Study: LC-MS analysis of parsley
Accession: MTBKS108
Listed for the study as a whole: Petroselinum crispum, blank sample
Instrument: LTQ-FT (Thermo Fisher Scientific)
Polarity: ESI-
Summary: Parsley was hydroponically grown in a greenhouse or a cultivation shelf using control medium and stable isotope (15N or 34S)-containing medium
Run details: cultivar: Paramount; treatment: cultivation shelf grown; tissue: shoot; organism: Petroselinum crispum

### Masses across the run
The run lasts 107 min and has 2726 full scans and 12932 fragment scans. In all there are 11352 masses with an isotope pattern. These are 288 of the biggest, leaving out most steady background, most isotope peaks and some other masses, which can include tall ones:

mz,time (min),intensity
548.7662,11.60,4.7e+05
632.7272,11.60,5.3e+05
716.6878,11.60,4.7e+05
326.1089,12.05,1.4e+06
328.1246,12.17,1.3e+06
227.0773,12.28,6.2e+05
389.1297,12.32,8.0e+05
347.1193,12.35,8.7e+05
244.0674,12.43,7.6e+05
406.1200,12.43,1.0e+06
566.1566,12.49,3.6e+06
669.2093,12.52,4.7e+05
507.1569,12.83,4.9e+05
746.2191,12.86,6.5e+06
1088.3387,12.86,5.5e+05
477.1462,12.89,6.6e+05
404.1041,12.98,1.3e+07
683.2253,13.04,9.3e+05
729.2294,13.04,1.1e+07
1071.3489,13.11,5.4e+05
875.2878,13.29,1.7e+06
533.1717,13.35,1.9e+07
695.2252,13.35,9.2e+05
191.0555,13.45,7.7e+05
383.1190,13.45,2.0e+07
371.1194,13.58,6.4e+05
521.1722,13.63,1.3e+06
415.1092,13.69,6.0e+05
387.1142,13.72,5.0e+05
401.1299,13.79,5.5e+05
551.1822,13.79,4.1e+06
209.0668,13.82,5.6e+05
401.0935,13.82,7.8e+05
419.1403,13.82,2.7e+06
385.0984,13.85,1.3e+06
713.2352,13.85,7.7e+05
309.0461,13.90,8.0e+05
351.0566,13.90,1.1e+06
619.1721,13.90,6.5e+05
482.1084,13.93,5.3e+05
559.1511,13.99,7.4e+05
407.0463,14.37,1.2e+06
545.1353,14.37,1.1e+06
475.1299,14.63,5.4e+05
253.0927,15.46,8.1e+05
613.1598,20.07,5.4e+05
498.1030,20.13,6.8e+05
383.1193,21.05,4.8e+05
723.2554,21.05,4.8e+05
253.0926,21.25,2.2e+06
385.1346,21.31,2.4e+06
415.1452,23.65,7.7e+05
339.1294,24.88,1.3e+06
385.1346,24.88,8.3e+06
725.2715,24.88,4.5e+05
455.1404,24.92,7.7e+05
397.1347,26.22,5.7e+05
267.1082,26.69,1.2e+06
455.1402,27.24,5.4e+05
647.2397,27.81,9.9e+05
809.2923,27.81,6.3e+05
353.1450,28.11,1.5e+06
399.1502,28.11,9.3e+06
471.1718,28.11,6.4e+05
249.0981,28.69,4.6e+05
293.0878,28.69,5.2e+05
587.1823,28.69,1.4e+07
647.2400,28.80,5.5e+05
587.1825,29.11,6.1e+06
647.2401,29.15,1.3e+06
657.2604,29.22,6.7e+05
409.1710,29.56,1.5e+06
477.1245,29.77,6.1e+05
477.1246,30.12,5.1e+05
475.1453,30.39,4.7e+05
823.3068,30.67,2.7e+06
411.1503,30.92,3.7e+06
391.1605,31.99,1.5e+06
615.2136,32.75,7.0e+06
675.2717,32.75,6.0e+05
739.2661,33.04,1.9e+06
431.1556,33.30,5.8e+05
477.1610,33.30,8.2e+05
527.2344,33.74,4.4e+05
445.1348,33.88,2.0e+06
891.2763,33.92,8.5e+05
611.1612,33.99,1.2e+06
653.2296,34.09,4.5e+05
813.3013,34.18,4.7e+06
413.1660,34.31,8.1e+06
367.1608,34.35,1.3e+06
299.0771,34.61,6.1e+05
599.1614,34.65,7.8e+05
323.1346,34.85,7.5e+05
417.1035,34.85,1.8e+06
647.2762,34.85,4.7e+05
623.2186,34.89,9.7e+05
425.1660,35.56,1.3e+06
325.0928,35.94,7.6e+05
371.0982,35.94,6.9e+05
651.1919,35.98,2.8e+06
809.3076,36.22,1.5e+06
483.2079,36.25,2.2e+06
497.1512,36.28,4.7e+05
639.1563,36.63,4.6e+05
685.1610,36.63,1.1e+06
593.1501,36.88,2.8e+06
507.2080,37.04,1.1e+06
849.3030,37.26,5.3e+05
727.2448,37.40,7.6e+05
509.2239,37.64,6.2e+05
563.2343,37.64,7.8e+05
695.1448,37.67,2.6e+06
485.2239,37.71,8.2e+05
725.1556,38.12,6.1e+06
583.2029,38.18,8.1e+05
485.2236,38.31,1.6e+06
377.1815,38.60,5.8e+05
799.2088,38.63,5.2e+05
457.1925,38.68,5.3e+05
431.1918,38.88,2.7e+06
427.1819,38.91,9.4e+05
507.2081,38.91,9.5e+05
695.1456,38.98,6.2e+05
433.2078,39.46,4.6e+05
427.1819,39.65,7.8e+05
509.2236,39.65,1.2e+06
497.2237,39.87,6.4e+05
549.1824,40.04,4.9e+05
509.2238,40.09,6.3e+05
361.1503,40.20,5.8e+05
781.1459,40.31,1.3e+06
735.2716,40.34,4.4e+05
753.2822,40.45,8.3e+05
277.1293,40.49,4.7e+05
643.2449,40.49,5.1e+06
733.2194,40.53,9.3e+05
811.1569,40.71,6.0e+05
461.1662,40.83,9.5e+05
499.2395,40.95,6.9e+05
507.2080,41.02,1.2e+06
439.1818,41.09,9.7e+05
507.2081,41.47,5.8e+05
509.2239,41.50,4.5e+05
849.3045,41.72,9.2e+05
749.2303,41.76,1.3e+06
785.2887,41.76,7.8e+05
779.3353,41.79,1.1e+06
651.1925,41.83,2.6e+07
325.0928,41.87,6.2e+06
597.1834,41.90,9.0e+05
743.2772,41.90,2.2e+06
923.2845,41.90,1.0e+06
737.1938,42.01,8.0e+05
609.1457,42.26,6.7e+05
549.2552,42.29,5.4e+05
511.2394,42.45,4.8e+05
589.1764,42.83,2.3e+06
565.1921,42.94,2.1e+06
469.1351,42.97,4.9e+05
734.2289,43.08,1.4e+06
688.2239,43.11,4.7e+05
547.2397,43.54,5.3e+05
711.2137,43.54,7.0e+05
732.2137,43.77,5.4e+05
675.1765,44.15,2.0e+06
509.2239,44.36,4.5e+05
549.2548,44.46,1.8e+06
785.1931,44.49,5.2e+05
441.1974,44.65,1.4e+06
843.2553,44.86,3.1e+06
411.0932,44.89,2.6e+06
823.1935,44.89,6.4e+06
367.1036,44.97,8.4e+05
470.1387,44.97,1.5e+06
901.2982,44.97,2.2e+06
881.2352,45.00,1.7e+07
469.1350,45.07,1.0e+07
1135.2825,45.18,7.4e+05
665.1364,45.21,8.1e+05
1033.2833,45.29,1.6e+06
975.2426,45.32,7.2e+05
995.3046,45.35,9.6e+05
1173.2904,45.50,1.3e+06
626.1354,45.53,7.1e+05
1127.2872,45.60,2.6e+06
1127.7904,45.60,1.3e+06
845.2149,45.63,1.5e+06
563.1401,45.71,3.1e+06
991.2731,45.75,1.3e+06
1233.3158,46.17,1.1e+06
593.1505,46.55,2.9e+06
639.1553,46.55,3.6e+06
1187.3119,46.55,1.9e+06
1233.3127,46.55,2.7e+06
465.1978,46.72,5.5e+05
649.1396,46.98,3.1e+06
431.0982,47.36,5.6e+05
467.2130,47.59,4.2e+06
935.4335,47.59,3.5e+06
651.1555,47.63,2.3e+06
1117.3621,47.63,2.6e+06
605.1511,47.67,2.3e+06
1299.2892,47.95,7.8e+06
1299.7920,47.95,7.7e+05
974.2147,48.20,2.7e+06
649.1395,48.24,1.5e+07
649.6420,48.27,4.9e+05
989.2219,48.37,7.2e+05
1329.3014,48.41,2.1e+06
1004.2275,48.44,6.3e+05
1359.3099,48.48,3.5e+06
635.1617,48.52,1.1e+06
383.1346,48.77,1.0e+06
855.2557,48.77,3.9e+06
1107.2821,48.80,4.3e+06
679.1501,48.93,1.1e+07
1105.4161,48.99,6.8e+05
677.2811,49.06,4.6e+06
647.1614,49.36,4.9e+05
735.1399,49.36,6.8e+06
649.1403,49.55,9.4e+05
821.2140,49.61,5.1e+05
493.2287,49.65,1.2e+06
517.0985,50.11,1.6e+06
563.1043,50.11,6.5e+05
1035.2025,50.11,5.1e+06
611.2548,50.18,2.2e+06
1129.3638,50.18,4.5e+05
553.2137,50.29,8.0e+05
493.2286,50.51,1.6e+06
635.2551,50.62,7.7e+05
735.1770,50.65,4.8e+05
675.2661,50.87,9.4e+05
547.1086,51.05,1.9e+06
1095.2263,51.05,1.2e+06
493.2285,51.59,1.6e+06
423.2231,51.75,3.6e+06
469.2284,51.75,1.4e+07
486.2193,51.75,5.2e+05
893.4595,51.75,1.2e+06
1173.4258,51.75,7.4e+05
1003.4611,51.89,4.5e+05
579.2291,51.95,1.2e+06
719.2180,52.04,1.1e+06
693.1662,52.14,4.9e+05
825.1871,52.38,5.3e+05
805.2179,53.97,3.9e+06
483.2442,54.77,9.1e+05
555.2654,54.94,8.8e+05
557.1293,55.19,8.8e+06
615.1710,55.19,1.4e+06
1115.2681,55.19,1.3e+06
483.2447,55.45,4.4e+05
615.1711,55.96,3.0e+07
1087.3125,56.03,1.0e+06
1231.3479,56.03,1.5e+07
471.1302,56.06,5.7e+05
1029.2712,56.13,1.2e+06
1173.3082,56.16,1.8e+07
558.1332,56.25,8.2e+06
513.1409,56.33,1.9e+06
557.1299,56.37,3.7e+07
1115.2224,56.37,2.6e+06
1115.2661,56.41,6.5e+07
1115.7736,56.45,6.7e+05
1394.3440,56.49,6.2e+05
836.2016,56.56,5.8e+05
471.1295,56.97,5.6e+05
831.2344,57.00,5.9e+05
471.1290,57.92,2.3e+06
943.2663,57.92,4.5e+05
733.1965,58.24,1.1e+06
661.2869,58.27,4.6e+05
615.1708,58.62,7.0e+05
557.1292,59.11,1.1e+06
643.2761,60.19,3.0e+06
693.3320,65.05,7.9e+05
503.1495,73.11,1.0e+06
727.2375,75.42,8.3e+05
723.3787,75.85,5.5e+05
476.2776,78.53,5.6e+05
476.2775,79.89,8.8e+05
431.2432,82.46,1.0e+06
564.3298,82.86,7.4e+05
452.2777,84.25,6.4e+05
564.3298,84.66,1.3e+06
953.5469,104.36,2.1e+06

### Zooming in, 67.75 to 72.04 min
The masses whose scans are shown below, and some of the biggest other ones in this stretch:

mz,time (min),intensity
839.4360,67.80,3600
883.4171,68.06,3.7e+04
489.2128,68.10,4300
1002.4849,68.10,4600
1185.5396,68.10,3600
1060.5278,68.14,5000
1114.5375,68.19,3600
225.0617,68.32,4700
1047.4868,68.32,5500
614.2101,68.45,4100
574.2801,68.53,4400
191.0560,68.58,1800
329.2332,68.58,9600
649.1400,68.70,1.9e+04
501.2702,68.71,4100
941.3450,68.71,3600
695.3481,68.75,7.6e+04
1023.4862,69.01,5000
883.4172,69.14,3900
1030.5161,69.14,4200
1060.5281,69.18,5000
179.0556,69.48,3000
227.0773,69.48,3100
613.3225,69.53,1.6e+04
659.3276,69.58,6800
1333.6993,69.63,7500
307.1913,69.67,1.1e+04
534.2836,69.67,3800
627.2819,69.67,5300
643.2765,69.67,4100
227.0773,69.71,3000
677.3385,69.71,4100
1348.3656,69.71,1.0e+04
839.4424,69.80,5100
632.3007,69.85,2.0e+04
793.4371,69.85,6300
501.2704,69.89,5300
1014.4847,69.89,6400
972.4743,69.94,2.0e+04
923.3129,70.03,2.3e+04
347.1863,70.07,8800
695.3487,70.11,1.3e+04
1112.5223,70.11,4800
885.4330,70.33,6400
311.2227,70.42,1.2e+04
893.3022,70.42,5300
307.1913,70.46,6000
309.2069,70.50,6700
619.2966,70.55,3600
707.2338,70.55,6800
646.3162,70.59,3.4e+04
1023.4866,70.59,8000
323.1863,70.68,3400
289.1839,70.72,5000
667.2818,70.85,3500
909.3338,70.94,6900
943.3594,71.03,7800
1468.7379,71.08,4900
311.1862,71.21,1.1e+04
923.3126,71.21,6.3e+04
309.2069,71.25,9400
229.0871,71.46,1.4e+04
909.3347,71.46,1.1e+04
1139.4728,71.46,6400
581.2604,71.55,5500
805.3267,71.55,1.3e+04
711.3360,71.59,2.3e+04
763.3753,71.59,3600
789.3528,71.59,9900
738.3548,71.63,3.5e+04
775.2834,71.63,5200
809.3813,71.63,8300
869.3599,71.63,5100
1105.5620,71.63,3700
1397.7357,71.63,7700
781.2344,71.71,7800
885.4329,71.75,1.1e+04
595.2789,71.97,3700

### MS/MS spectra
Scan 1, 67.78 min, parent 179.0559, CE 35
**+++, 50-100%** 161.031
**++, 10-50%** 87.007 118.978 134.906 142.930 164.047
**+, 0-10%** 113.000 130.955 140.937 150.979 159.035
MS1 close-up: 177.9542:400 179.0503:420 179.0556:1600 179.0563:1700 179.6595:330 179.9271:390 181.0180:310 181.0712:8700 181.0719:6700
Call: Ion formula probably C6H11O6-. Some main peaks are unassigned, so the spectrum may be mixed. The spectrum may be mixed.

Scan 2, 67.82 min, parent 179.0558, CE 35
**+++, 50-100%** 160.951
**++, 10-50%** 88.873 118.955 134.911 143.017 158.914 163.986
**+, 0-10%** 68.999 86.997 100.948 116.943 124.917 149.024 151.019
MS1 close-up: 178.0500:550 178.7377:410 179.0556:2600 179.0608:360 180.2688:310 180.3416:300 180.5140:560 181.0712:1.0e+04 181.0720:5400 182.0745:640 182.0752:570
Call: Ion formula probably C6H11O6-. This scan alone may not settle the call. Some main peaks are unassigned, so the spectrum may be mixed.

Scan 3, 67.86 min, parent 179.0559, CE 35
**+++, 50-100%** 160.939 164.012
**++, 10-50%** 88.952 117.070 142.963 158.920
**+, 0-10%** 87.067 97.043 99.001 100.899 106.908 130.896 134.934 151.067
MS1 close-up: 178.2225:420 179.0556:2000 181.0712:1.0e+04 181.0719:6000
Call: Ion formula probably C6H11O6-. Some main peaks are unassigned, so the spectrum may be mixed.

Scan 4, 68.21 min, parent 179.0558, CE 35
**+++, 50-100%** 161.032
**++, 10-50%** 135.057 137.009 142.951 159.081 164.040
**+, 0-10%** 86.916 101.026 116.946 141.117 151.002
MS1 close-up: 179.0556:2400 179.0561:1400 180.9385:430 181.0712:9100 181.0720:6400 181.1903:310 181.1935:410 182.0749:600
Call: Ion formula probably C6H11O6-. Some main peaks are unassigned, so the spectrum may be mixed.

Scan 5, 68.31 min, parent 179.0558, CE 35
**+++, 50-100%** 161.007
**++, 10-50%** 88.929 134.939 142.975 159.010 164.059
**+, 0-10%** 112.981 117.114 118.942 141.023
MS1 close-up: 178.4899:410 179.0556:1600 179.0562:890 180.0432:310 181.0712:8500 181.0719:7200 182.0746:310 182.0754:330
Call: Ion formula probably C6H11O6-. This scan alone may not settle the call. Some main peaks are unassigned, so the spectrum may be mixed.

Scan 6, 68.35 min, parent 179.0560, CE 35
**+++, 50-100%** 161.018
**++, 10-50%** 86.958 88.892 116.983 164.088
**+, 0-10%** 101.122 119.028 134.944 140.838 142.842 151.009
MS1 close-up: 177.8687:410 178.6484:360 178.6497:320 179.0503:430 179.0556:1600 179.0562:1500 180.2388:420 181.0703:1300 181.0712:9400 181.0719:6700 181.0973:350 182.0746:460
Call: Ion formula probably C6H11O6-. Some main peaks are unassigned, so the spectrum may be mixed. The spectrum may be mixed.

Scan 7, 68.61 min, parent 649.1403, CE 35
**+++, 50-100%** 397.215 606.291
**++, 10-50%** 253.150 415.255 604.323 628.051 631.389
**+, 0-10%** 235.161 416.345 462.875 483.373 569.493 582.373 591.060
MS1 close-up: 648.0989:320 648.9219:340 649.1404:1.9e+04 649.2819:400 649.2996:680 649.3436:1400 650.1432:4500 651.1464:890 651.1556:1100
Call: Ion formula probably C29H29O17-. This scan alone may not settle the call. Some main peaks are unassigned, so the spectrum may be mixed.

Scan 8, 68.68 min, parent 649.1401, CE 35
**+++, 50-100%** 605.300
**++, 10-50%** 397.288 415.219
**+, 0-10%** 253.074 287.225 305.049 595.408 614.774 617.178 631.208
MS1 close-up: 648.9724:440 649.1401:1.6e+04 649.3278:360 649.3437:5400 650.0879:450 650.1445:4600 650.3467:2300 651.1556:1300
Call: Ion formula probably C29H29O17-. This scan alone may not settle the call. Some main peaks are unassigned, so the spectrum may be mixed.

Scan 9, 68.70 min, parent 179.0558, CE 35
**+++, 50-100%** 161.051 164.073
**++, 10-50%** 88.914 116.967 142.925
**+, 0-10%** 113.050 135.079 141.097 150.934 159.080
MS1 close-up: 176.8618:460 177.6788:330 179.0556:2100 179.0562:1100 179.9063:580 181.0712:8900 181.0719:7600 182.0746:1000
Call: C6H11O6-; most likely C6H12O6 as [M-H]-. No structure assigned. Some main peaks are unassigned, so the spectrum may be mixed.

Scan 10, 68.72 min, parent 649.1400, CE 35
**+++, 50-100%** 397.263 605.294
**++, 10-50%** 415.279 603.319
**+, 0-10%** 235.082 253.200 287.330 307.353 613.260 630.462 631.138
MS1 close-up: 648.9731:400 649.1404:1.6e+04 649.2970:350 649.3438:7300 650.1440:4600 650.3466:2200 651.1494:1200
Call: Ion formula probably C29H29O17-. This scan alone may not settle the call. Some main peaks are unassigned, so the spectrum may be mixed.

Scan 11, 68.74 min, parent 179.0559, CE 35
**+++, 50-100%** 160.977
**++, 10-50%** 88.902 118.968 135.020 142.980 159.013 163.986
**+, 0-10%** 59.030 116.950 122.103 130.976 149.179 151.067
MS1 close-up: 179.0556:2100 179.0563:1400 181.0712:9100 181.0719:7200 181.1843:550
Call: Ion formula probably C6H11O6-. This scan alone may not settle the call. Some main peaks are unassigned, so the spectrum may be mixed.

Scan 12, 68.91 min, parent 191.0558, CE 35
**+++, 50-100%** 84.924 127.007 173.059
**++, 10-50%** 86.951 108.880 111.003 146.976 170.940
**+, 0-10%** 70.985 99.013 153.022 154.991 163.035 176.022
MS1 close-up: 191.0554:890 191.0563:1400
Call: Ion formula probably C7H11O6-. Some main peaks are unassigned, so the spectrum may be mixed.

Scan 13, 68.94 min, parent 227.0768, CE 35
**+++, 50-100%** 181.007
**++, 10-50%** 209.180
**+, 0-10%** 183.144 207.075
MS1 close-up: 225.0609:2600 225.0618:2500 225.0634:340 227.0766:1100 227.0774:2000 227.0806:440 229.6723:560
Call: Composition C7H15O8-; not identified further. Another ion of the same compound would help confirm this. Some main peaks are unassigned, so the spectrum may be mixed.

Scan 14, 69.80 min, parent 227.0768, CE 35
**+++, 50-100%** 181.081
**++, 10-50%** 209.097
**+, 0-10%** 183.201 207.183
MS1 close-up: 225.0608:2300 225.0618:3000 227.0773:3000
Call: Composition C7H15O8-; not identified further. Another ion of the same compound would help confirm this. Some main peaks are unassigned, so the spectrum may be mixed.

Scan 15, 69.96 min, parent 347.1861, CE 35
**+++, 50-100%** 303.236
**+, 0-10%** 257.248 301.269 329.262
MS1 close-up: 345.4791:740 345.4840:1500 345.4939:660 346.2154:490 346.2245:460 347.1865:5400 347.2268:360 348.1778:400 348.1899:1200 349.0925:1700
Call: Ion formula probably C20H27O5-. Some main peaks are unassigned, so the spectrum may be mixed.

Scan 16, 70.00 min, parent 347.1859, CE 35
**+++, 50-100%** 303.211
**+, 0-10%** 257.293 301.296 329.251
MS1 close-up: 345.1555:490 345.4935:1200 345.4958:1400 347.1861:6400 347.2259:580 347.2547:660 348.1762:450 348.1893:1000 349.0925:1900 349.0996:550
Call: Ion formula probably C20H27O5-. This scan alone may not settle the call. Some main peaks are unassigned, so the spectrum may be mixed.

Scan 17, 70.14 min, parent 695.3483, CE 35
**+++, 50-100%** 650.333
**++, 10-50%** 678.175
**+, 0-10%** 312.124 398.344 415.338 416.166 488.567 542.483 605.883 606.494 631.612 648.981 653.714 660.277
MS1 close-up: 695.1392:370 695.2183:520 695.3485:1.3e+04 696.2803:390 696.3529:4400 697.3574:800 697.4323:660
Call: Candidate ion formulas, none certain: C43H49F2N2O2S-, score 0.09.

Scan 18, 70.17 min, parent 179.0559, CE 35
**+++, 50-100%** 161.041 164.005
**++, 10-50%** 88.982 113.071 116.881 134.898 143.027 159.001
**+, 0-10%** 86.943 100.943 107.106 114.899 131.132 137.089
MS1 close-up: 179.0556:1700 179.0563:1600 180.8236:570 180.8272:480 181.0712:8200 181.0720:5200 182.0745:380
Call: C6H11O6-; most likely C6H12O6 as [M-H]-. No structure assigned. Some main peaks are unassigned, so the spectrum may be mixed.

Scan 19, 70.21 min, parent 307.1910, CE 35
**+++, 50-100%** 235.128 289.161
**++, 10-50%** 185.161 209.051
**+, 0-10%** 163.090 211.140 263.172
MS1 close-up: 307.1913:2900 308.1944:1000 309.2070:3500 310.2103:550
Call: Ion formula probably C18H27O4-. Some main peaks are unassigned, so the spectrum may be mixed.

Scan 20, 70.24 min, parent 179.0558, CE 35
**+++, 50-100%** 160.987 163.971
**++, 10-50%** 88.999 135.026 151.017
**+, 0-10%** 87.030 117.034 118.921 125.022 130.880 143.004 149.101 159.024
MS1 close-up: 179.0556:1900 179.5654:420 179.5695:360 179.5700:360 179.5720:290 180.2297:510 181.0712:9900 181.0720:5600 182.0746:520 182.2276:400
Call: Ion formula probably C6H11O6-. This scan alone may not settle the call. Some main peaks are unassigned, so the spectrum may be mixed.

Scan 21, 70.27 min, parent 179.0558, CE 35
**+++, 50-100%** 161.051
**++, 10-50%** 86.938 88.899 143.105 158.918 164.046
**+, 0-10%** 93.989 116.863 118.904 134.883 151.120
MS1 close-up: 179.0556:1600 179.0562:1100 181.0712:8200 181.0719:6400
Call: C6H11O6-; most likely C6H12O6 as [M-H]-. No structure assigned. Some main peaks are unassigned, so the spectrum may be mixed.

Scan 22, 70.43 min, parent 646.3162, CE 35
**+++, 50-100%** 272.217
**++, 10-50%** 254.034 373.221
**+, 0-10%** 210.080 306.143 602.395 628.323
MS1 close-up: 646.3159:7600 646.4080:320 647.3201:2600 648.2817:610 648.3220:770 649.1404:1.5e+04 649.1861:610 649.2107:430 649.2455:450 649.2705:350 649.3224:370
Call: Candidate ion formulas, none certain: C33H48N3O8S-, score 0.24.

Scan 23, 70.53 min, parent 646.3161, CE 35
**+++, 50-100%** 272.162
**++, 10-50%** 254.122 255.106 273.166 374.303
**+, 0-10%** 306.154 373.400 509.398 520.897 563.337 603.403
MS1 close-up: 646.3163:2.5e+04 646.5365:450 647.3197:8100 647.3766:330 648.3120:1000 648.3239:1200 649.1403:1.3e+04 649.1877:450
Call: Candidate ion formulas, none certain: C33H48N3O8S-, score 0.26.

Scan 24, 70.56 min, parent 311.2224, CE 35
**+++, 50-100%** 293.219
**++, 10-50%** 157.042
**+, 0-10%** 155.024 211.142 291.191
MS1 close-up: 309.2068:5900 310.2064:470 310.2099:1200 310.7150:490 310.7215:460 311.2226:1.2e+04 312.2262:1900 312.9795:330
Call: Ion formula probably C18H31O4-. Some main peaks are unassigned, so the spectrum may be mixed.

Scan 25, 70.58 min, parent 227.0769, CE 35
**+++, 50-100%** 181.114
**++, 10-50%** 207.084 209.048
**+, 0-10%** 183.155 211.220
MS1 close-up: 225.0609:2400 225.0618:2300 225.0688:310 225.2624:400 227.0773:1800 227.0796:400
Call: Composition C7H15O8-; not identified further. Another ion of the same compound would help confirm this. Some main peaks are unassigned, so the spectrum may be mixed.

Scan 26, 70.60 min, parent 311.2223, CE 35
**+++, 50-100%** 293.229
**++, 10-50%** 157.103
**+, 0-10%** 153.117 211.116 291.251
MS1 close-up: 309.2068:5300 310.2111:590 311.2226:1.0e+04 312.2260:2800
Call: Ion formula probably C18H31O4-. Some main peaks are unassigned, so the spectrum may be mixed.

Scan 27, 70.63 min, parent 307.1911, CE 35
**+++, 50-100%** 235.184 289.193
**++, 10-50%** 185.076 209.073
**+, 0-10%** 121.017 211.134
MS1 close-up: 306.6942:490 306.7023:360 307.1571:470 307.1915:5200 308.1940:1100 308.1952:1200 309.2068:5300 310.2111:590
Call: Ion formula probably C18H27O4-. Some main peaks are unassigned, so the spectrum may be mixed.

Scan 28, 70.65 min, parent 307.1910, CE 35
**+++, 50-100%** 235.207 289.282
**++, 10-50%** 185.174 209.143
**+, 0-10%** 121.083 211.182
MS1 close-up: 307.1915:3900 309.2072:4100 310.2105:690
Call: Ion formula probably C18H27O4-. Some main peaks are unassigned, so the spectrum may be mixed.

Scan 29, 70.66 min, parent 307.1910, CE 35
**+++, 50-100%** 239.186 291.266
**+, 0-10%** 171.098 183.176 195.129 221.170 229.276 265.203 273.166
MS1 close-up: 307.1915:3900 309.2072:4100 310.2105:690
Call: Ion formula probably C18H27O4-. Some main peaks are unassigned, so the spectrum may be mixed.

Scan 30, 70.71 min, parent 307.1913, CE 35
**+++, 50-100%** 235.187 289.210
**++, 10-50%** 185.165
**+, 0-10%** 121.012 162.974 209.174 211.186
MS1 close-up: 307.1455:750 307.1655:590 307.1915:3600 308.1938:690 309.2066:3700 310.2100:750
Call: Ion formula probably C18H27O4-. This scan alone may not settle the call. Some main peaks are unassigned, so the spectrum may be mixed.

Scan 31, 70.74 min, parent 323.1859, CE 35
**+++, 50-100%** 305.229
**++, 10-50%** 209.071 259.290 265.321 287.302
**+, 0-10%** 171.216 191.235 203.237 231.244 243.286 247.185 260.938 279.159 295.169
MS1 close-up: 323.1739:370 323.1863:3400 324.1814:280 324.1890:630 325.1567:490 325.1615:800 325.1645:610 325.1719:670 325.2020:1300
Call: Ion formula probably C18H27O5-. Some main peaks are unassigned, so the spectrum may be mixed.

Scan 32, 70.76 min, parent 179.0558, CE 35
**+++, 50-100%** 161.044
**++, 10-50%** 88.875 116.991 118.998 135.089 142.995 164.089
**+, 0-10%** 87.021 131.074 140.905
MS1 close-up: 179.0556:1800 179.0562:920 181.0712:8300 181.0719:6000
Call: C6H11O6-; most likely C6H12O6 as [M-H]-. No structure assigned.

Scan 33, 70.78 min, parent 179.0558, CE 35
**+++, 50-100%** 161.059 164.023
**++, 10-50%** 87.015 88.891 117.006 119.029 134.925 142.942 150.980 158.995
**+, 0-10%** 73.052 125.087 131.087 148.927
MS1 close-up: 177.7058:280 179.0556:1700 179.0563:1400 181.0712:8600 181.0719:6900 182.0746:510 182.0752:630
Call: Ion formula probably C6H11O6-. This scan alone may not settle the call. Some main peaks are unassigned, so the spectrum may be mixed.

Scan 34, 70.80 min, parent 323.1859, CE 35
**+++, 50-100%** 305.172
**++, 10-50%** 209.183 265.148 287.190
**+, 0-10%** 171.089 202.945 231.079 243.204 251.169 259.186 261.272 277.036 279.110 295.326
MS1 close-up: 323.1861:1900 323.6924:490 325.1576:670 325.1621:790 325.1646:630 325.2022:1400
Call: Ion formula probably C18H27O5-. Some main peaks are unassigned, so the spectrum may be mixed.

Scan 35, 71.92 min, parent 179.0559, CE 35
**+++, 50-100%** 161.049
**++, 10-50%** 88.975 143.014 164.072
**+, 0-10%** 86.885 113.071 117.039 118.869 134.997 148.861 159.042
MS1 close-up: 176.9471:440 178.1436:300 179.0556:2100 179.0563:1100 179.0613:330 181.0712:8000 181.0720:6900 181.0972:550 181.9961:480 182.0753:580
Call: C6H11O6-; most likely C6H12O6 as [M-H]-. No structure assigned.

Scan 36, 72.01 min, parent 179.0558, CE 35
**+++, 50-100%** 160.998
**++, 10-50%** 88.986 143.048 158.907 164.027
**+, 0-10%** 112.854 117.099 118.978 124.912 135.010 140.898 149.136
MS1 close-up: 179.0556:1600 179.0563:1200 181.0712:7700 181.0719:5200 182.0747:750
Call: Ion formula probably C6H11O6-. Some main peaks are unassigned, so the spectrum may be mixed.

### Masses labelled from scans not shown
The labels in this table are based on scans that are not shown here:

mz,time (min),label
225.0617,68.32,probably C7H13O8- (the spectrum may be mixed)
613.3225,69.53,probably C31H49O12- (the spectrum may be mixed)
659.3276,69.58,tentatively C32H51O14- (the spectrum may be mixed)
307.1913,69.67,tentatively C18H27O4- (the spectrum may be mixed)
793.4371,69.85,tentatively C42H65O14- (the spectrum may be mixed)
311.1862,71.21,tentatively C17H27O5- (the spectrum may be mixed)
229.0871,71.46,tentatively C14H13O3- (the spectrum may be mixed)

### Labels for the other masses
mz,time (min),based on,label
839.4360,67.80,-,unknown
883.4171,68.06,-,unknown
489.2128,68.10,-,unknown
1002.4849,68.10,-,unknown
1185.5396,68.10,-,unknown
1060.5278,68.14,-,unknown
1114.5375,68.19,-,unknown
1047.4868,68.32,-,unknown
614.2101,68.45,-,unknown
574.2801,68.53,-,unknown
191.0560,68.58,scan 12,tentatively C7H11O6- (the spectrum may be mixed)
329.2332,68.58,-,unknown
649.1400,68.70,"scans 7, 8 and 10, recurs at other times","tentatively C29H29O17- (the spectrum may be mixed) (perhaps background, or a peak's tail)"
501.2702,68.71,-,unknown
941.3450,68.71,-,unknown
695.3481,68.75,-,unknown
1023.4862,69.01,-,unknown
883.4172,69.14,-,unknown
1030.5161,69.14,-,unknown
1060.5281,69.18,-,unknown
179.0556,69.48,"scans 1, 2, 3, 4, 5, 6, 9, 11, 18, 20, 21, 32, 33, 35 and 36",probably C6H12O6 [M-H]- (the spectrum may be mixed)
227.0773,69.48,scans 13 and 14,probably C7H15O8- (the spectrum may be mixed)
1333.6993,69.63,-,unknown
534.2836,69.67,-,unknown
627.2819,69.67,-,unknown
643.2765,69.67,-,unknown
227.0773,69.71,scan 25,probably C7H15O8- (the spectrum may be mixed)
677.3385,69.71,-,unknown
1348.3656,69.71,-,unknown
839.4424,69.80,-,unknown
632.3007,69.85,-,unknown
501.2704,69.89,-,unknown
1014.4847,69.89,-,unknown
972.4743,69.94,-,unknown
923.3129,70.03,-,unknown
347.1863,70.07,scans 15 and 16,tentatively C20H27O5- (the spectrum may be mixed)
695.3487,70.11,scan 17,unknown
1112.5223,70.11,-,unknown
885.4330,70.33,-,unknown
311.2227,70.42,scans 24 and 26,tentatively C18H31O4- (the spectrum may be mixed)
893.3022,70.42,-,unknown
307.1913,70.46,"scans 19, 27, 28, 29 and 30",tentatively C18H27O4- (the spectrum may be mixed)
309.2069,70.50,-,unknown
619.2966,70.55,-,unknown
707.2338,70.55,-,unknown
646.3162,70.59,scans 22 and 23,unknown
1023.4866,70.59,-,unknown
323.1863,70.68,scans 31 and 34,tentatively C18H27O5- (the spectrum may be mixed)
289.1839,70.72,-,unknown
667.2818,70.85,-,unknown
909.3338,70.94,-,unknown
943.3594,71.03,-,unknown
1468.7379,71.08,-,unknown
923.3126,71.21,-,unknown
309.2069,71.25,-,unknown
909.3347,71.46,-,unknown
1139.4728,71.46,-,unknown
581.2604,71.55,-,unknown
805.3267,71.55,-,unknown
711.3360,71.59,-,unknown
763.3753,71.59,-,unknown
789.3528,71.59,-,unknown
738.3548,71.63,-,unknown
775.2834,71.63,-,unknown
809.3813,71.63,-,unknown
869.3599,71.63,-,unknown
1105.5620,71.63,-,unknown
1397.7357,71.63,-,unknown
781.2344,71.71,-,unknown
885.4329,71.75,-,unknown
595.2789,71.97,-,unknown